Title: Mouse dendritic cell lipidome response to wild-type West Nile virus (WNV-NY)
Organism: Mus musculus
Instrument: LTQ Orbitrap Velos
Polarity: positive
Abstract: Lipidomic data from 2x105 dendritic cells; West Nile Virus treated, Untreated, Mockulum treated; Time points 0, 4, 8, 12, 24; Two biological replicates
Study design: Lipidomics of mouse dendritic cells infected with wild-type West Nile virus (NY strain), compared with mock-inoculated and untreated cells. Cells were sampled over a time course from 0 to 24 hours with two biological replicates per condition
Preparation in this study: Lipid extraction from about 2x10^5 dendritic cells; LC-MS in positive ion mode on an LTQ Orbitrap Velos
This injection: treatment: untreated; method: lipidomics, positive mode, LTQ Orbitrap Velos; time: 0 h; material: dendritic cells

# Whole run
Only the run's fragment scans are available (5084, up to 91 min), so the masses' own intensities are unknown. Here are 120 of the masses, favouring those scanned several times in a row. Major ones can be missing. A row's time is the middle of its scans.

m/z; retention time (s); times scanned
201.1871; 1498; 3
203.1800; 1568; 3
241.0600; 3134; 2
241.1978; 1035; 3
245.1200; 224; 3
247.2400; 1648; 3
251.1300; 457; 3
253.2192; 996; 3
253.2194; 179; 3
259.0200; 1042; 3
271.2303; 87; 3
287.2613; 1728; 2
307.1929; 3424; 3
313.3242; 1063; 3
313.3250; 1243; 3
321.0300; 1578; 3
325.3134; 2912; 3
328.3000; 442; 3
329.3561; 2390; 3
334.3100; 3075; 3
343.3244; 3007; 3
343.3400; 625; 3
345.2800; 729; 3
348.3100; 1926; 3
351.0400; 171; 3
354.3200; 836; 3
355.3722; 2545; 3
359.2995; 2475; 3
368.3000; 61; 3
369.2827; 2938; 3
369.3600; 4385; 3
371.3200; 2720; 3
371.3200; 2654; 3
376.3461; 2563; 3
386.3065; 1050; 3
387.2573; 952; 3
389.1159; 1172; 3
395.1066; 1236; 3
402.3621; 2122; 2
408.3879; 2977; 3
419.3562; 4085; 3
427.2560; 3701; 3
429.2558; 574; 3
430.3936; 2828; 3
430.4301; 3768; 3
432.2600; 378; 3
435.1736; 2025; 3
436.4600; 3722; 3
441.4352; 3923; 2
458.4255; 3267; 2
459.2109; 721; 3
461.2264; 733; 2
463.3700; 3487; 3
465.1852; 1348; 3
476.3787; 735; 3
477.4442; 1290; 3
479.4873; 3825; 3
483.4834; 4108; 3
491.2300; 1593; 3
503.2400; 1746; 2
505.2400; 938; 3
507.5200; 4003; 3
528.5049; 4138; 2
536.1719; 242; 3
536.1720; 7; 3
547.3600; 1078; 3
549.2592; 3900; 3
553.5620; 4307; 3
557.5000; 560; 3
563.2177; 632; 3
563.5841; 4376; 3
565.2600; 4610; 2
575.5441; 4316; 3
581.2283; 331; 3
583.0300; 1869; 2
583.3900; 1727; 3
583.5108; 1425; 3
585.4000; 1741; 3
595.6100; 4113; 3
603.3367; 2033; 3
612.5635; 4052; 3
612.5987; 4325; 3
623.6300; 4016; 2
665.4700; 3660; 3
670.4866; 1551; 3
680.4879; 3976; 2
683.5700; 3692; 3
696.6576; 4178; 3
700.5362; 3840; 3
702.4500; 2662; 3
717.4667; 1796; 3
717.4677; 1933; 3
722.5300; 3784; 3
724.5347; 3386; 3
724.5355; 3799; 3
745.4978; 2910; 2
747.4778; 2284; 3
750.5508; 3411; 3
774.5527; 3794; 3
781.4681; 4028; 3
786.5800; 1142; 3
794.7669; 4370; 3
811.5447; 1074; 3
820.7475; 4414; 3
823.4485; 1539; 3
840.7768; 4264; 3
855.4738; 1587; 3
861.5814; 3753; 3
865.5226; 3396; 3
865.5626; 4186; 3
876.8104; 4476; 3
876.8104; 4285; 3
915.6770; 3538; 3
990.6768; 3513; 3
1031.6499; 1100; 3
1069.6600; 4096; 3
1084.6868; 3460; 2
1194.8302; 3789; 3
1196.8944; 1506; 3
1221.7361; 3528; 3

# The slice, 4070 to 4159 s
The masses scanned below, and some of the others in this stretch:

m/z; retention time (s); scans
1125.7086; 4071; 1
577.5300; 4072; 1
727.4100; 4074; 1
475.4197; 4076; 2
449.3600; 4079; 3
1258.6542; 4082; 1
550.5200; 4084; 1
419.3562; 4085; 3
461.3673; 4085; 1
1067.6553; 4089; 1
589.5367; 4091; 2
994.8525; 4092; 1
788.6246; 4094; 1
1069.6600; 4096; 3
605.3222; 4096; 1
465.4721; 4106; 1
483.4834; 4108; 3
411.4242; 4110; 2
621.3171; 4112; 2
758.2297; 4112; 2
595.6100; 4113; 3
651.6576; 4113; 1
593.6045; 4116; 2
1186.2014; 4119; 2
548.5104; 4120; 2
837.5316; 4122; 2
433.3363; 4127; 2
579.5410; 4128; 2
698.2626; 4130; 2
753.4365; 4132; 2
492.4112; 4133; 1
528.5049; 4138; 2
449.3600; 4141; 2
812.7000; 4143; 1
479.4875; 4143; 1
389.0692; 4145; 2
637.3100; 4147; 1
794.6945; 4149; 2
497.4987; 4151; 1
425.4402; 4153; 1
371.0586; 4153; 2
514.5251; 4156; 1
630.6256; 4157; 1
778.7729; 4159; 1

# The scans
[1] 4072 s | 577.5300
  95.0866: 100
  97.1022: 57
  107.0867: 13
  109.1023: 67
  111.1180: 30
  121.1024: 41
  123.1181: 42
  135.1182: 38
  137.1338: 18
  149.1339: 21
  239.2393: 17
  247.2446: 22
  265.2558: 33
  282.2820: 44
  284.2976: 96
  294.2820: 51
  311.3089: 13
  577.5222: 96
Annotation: Ion C37H69O4+, likely [M+H-H2O]+ of C37H70O5; structure open. Estimated probability 0.92. Class: Glycerolipids.
Peaks: 95.0866 = C7H11+ | 97.1022 = C7H13+ | 107.0867 = C8H11+ | 109.1023 = C8H13+ | 111.1180 = C8H15+ | 121.1024 = C9H13+ | 123.1181 = C9H15+ | 135.1182 = C10H15+ | 137.1338 = C10H17+ | 149.1339 = C11H17+ | 239.2393 = C16H31O+ | 247.2446 = C18H31+ | 265.2558 = C18H33O+ | 577.5222 = C37H69O4+ precursor

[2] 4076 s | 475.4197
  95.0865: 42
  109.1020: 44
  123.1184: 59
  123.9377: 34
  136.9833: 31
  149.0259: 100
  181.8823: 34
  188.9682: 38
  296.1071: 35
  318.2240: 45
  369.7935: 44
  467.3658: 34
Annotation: Best ion formula, uncertain: C31H55O3+. A better scan would help confirm this.

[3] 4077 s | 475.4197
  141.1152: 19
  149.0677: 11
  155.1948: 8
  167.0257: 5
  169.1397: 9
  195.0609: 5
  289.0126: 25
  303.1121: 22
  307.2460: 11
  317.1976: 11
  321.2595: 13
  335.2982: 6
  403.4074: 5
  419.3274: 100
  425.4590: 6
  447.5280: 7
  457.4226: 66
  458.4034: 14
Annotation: Best ion formula, uncertain: C31H55O3+. A better scan would help confirm this. Some main peaks are unassigned, so the spectrum may be mixed.

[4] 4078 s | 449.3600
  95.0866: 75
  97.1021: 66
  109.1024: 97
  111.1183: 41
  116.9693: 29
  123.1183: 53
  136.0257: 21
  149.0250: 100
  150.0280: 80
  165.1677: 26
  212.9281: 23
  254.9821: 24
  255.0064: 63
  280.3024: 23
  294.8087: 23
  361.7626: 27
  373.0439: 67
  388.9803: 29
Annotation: By mass alone: 111.1183 C8H15+, 97.1021 C7H13+. No confident formula. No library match.

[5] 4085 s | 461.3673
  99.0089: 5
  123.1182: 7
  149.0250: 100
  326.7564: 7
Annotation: Best ion formula, uncertain: C29H49O4+. Estimated probability 0.54.
Peaks: 99.0089 = C4H3O3+ | 123.1182 = C9H15+ | 149.0250 = C8H5O3+

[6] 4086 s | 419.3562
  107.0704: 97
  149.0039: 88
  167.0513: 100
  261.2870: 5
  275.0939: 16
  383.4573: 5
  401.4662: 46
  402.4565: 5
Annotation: The ion is C27H47O3+. A better scan would help confirm this. Some main peaks are unassigned, so the spectrum may be mixed.

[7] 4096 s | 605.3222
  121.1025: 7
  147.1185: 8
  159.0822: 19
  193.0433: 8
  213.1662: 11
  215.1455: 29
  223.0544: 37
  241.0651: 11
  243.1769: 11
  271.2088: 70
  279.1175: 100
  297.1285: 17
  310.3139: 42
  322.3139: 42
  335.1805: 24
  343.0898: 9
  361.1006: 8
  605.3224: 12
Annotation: Best ion formula, uncertain: C33H51O6P2+. A better scan would help confirm this. Estimated probability 0.69.
Ranked candidates for C33H50O6P2 [M+H]+: Bis (2,4-di-tert-butylphenyl) pentaerythritol diphosphite, CC(C)(C)c1ccc(OP2OCC3(CO2)COP(Oc2ccc(C(C)(C)C)cc2C(C)(C)C)OC3)c(C(C)(C)C)c1, p=0.32 | CC(C)(C)c1cccc(C(C)(C)C)c1OP1OCC2(CO1)COP(Oc1c(C(C)(C)C)cccc1C(C)(C)C)OC2, p=0.05 | CC(C)(C)c1ccc(OP2COC3(CO2)COP(Oc2ccc(C(C)(C)C)cc2C(C)(C)C)OC3)c(C(C)(C)C)c1, p=0.03 | something else, p=0.60
Peaks: 121.1025 = C9H13+ | 147.1185 = C11H15+ | 159.0822 = C11H11O+ | 213.1662 = C16H21+ | 215.1455 = C15H19O+ | 243.1769 = C17H23O+ | 271.2088 = C19H27O+ | 343.0898 = C15H21O5P2+ | 361.1006 = C15H23O6P2+ | 605.3224 = C33H51O6P2+ precursor

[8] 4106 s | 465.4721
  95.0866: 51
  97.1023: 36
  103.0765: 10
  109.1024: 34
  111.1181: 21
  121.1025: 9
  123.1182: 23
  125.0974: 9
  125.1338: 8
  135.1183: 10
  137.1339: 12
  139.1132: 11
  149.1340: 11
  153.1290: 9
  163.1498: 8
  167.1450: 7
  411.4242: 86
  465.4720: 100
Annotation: Formula candidates: C31H61O2+ 0.53. If C31H61O2+: assigned ions: 411.4242 C27H55O2+, 167.1450 C11H19O+, 163.1498 C12H19+, 153.1290 C10H17O+, 149.1340 C11H17+, 139.1132 C9H15O+, 137.1339 C10H17+, 135.1183 C10H15+, 125.1338 C9H17+, 125.0974 C8H13O+, 123.1182 C9H15+, 121.1025 C9H13+, 111.1181 C8H15+, 109.1024 C8H13+, 103.0765 C5H11O2+, 97.1023 C7H13+, 95.0866 C7H11+. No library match.

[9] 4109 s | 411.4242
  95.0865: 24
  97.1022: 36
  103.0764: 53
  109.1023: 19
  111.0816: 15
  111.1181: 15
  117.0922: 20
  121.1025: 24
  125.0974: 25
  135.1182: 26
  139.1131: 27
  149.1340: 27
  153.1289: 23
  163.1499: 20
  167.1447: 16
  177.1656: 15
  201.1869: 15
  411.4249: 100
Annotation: Ion C27H55O2+, likely [M+H]+ of C27H54O2; structure open. Estimated probability 0.91.
Ranked candidates for C27H54O2 [M+H]+: Methyl hexacosanoate, CCCCCCCCCCCCCCCCCCCCCCCCCC(=O)OC, p=0.33 | 3-methylbutyl docosanoate, CCCCCCCCCCCCCCCCCCCCCC(=O)OCCC(C)C, p=0.03 | something else, p=0.64
Peaks: 95.0865 = C7H11+ | 97.1022 = C7H13+ | 103.0764 = C5H11O2+ | 109.1023 = C8H13+ | 111.0816 = C7H11O+ | 111.1181 = C8H15+ | 117.0922 = C6H13O2+ | 121.1025 = C9H13+ | 125.0974 = C8H13O+ | 135.1182 = C10H15+ | 139.1131 = C9H15O+ | 149.1340 = C11H17+ | 153.1289 = C10H17O+ | 163.1499 = C12H19+ | 167.1447 = C11H19O+ | 177.1656 = C13H21+ | 201.1869 = C12H25O2+ | 411.4249 = C27H55O2+ precursor

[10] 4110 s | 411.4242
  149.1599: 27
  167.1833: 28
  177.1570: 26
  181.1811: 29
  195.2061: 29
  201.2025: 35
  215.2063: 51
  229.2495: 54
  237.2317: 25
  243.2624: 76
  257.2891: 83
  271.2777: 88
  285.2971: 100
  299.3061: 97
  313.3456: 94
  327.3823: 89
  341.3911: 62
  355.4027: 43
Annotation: Best ion formula, uncertain: C27H55O2+. A better scan would help confirm this. Some main peaks are unassigned, so the spectrum may be mixed.

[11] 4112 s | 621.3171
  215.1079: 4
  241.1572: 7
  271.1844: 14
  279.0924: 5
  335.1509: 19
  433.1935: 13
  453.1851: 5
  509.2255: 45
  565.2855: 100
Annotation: Ion C33H51O7P2+, likely [M+H]+ of C33H50O7P2; structure open. A better scan would help confirm this. Estimated probability 0.89.
Ranked candidates for C33H50O7P2 [M+H]+: CC(C)(C)c1ccc(OP2OCC3(CO2)COP(=O)(Oc2ccc(C(C)(C)C)cc2C(C)(C)C)OC3)c(C(C)(C)C)c1, p=0.29 | CC(C)(C)c1ccc(OP2(=O)OCC3(CO2)COP(=O)(c2ccc(C(C)(C)C)cc2C(C)(C)C)OC3)c(C(C)(C)C)c1 (in silico), p=0.03 | something else, p=0.68
Peaks: 241.1572 = C10H26O4P+ | 279.0924 = C11H21O4P2+ | 433.1935 = C20H35O6P2+ | 509.2255 = C26H39O6P2+ | 565.2855 = C30H47O6P2+ loss of C3H4O

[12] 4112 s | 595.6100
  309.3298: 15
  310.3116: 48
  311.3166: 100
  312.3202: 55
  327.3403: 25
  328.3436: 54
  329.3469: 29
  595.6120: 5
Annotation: The ion is C38H77N2O2+. What was isolated is the M+2 isotope of that ion. Estimated probability 0.92.

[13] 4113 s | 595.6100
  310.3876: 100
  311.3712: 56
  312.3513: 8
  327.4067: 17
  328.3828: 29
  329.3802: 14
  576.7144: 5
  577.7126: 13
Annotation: The ion is C38H77N2O2+. What was isolated is the M+2 isotope of that ion.

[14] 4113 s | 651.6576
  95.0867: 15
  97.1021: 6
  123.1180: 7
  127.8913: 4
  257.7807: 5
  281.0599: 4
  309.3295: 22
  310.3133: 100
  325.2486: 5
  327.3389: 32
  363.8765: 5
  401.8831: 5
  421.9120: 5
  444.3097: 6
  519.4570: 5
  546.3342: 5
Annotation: Likely inorganic or metal-containing ion. A better scan would help confirm this. Estimated probability 0.76.

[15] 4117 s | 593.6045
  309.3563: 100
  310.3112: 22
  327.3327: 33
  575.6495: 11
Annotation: Best ion formula, uncertain: C38H77N2O2+. Estimated probability 0.51.
Peaks: 309.3563 = C22H45+ | 310.3112 = C20H40NO+ | 327.3327 = C21H43O2+

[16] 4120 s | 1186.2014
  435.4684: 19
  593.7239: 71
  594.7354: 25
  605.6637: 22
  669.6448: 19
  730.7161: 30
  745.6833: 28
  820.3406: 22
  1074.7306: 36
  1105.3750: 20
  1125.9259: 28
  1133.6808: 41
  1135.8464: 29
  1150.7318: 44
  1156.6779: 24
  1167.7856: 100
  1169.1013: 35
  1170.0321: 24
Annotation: Best ion formula, uncertain: C76H153N4O4+. This ion alone may not settle the call. Some main peaks are unassigned, so the spectrum may be mixed.

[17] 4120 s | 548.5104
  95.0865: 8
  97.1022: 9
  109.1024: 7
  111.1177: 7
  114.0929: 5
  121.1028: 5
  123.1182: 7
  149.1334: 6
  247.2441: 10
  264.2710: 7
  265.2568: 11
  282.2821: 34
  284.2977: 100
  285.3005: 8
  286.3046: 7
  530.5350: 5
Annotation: By mass alone: 121.1028 C9H13+, 111.1177 C8H15+, 97.1022 C7H13+. Formula candidates: C35H66NO3+ 0.35. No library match.

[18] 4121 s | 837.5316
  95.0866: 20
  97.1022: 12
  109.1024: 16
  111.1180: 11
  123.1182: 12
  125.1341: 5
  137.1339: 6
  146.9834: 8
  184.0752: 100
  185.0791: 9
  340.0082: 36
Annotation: By mass alone: 125.1341 C9H17+, 111.1180 C8H15+, 97.1022 C7H13+. No confident formula. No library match.

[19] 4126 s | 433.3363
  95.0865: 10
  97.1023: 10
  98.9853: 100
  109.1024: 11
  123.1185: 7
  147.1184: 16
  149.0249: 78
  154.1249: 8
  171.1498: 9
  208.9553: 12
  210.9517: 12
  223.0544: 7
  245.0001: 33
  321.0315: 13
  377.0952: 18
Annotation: By mass alone: 123.1185 C9H15+, 97.1023 C7H13+. No confident formula. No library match.

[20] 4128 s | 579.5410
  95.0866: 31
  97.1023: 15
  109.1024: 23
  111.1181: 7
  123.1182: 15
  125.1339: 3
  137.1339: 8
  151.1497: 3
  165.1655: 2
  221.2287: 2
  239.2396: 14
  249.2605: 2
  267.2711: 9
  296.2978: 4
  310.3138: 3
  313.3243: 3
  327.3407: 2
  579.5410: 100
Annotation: Best ion formula, uncertain: C37H71O4+.
Peaks: 95.0866 = C7H11+ | 97.1023 = C7H13+ | 109.1024 = C8H13+ | 111.1181 = C8H15+ | 123.1182 = C9H15+ | 125.1339 = C9H17+ | 137.1339 = C10H17+ | 151.1497 = C11H19+ | 165.1655 = C12H21+ | 221.2287 = C16H29+ | 239.2396 = C16H31O+ | 249.2605 = C18H33+ | 267.2711 = C18H35O+ | 579.5410 = C37H71O4+ precursor

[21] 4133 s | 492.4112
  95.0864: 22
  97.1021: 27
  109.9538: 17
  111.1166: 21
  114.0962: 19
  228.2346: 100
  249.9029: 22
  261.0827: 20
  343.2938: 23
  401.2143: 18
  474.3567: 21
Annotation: By mass alone: 111.1166 C8H15+, 97.1021 C7H13+. Formula candidates: C30H54NO4+ 0.18. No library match.

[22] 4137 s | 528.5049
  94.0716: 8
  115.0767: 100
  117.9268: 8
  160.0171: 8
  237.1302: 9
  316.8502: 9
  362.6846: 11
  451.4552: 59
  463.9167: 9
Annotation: Best ion formula, uncertain: C32H66NO4+. A better scan would help confirm this. Estimated probability 0.72.
Peaks: 115.0767 = C6H11O2+ | 451.4552 = C30H59O2+ loss of C2H7NO2

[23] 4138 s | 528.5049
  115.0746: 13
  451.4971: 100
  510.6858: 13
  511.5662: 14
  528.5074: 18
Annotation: Best ion formula, uncertain: C32H66NO4+. A better scan would help confirm this. Estimated probability 0.73.
Peaks: 451.4971 = C31H63O+ loss of CH3NO3 | 528.5074 = C32H66NO4+ precursor

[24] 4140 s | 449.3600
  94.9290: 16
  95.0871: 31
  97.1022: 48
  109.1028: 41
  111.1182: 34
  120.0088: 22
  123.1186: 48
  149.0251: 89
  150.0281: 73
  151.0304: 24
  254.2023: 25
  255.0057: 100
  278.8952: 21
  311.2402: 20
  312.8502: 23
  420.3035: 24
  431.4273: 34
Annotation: By mass alone: 123.1186 C9H15+, 111.1182 C8H15+, 109.1028 C8H13+, 97.1022 C7H13+, 95.0871 C7H11+. No confident formula. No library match.

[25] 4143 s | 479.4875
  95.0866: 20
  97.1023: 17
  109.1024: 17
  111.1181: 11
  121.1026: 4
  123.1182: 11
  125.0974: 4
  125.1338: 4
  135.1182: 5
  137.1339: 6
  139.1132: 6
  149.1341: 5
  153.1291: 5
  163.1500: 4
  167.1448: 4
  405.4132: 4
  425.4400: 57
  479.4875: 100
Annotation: Best ion formula, uncertain: C32H63O2+. Estimated probability 0.58.
Peaks: 95.0866 = C7H11+ | 97.1023 = C7H13+ | 109.1024 = C8H13+ | 111.1181 = C8H15+ | 121.1026 = C9H13+ | 123.1182 = C9H15+ | 125.0974 = C8H13O+ | 125.1338 = C9H17+ | 135.1182 = C10H15+ | 137.1339 = C10H17+ | 139.1132 = C9H15O+ | 149.1341 = C11H17+ | 153.1291 = C10H17O+ | 163.1500 = C12H19+ | 167.1448 = C11H19O+ | 405.4132 = C28H53O+ loss of C4H10O | 425.4400 = C28H57O2+ loss of C4H6 | 479.4875 = C32H63O2+ precursor

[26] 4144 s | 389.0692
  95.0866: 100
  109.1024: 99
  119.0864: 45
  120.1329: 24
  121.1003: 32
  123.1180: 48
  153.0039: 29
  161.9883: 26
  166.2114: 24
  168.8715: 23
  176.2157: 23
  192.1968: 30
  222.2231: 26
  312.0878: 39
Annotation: Formula candidates: C13H18NaO12+ 0.24. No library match.

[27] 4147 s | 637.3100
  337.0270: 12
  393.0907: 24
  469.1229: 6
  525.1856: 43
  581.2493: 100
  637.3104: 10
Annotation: Losses from the precursor: C4H8 to 581.2493. Formula candidates: C29H49O15+ 0.40. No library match.

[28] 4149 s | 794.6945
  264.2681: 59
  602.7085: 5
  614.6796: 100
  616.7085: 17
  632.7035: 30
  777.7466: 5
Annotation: Tentatively the lipid HexCer 42:1;O2 (C48H93NO8, [M+H-H2O]+).

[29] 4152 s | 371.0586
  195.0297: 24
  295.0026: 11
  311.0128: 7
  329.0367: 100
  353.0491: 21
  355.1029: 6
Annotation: Losses from the precursor: H2O to 353.0491. Formula candidates: C14H15N2O8S+ 0.10. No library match.

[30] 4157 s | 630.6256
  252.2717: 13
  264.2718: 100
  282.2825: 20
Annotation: [M+H-H2O]+ of Cer 18:1;O2/24:1, C42H81NO3 (rule-based lipid annotation).
Peaks: 252.2717 = C17H34N+ | 264.2718 = C18H34N+ | 282.2825 = C18H36NO+

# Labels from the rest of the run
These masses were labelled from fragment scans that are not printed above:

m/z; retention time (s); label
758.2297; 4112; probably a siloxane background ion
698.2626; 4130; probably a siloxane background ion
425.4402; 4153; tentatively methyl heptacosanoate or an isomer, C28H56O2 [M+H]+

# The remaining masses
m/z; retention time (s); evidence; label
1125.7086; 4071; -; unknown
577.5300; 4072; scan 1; probably C37H70O5 [M+H-H2O]+
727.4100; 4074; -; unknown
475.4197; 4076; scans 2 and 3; tentatively C31H55O3+
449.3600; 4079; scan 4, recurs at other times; unknown (perhaps background, or a peak's tail)
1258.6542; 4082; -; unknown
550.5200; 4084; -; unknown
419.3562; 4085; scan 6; probably C27H47O3+ (the spectrum may be mixed)
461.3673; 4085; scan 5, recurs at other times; tentatively C29H49O4+ (perhaps background, or a peak's tail)
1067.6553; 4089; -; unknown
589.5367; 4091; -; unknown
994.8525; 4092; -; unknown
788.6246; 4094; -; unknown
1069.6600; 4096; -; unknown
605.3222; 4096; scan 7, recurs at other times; tentatively C33H51O6P2+ (perhaps background, or a peak's tail)
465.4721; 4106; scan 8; unknown
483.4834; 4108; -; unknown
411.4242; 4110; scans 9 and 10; probably C27H54O2 [M+H]+
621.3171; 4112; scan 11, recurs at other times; probably C33H50O7P2 [M+H]+ (perhaps background, or a peak's tail)
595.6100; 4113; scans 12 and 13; perhaps an isotope peak of C38H77N2O2+
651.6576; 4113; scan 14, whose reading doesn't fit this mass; unknown
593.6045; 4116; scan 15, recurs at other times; tentatively C38H77N2O2+ (perhaps background, or a peak's tail)
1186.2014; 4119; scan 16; tentatively C76H153N4O4+ (the spectrum may be mixed)
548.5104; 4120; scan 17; unknown
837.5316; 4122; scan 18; unknown
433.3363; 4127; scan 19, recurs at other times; unknown (perhaps background, or a peak's tail)
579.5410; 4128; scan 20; tentatively C37H71O4+
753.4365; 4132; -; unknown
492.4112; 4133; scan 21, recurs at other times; unknown (perhaps background, or a peak's tail)
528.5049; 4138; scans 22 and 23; tentatively C32H66NO4+
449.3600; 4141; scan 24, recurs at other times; unknown (perhaps background, or a peak's tail)
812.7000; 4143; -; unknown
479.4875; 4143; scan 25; tentatively C32H63O2+
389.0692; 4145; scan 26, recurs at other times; unknown (perhaps background, or a peak's tail)
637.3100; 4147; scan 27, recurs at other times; unknown (perhaps background, or a peak's tail)
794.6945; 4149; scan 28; tentatively HexCer 42:1;O2, C48H93NO8 [M+H-H2O]+
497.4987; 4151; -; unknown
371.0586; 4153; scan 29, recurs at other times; unknown (perhaps background, or a peak's tail)
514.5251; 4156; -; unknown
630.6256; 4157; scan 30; Cer 18:1;O2/24:1, C42H81NO3 [M+H-H2O]+
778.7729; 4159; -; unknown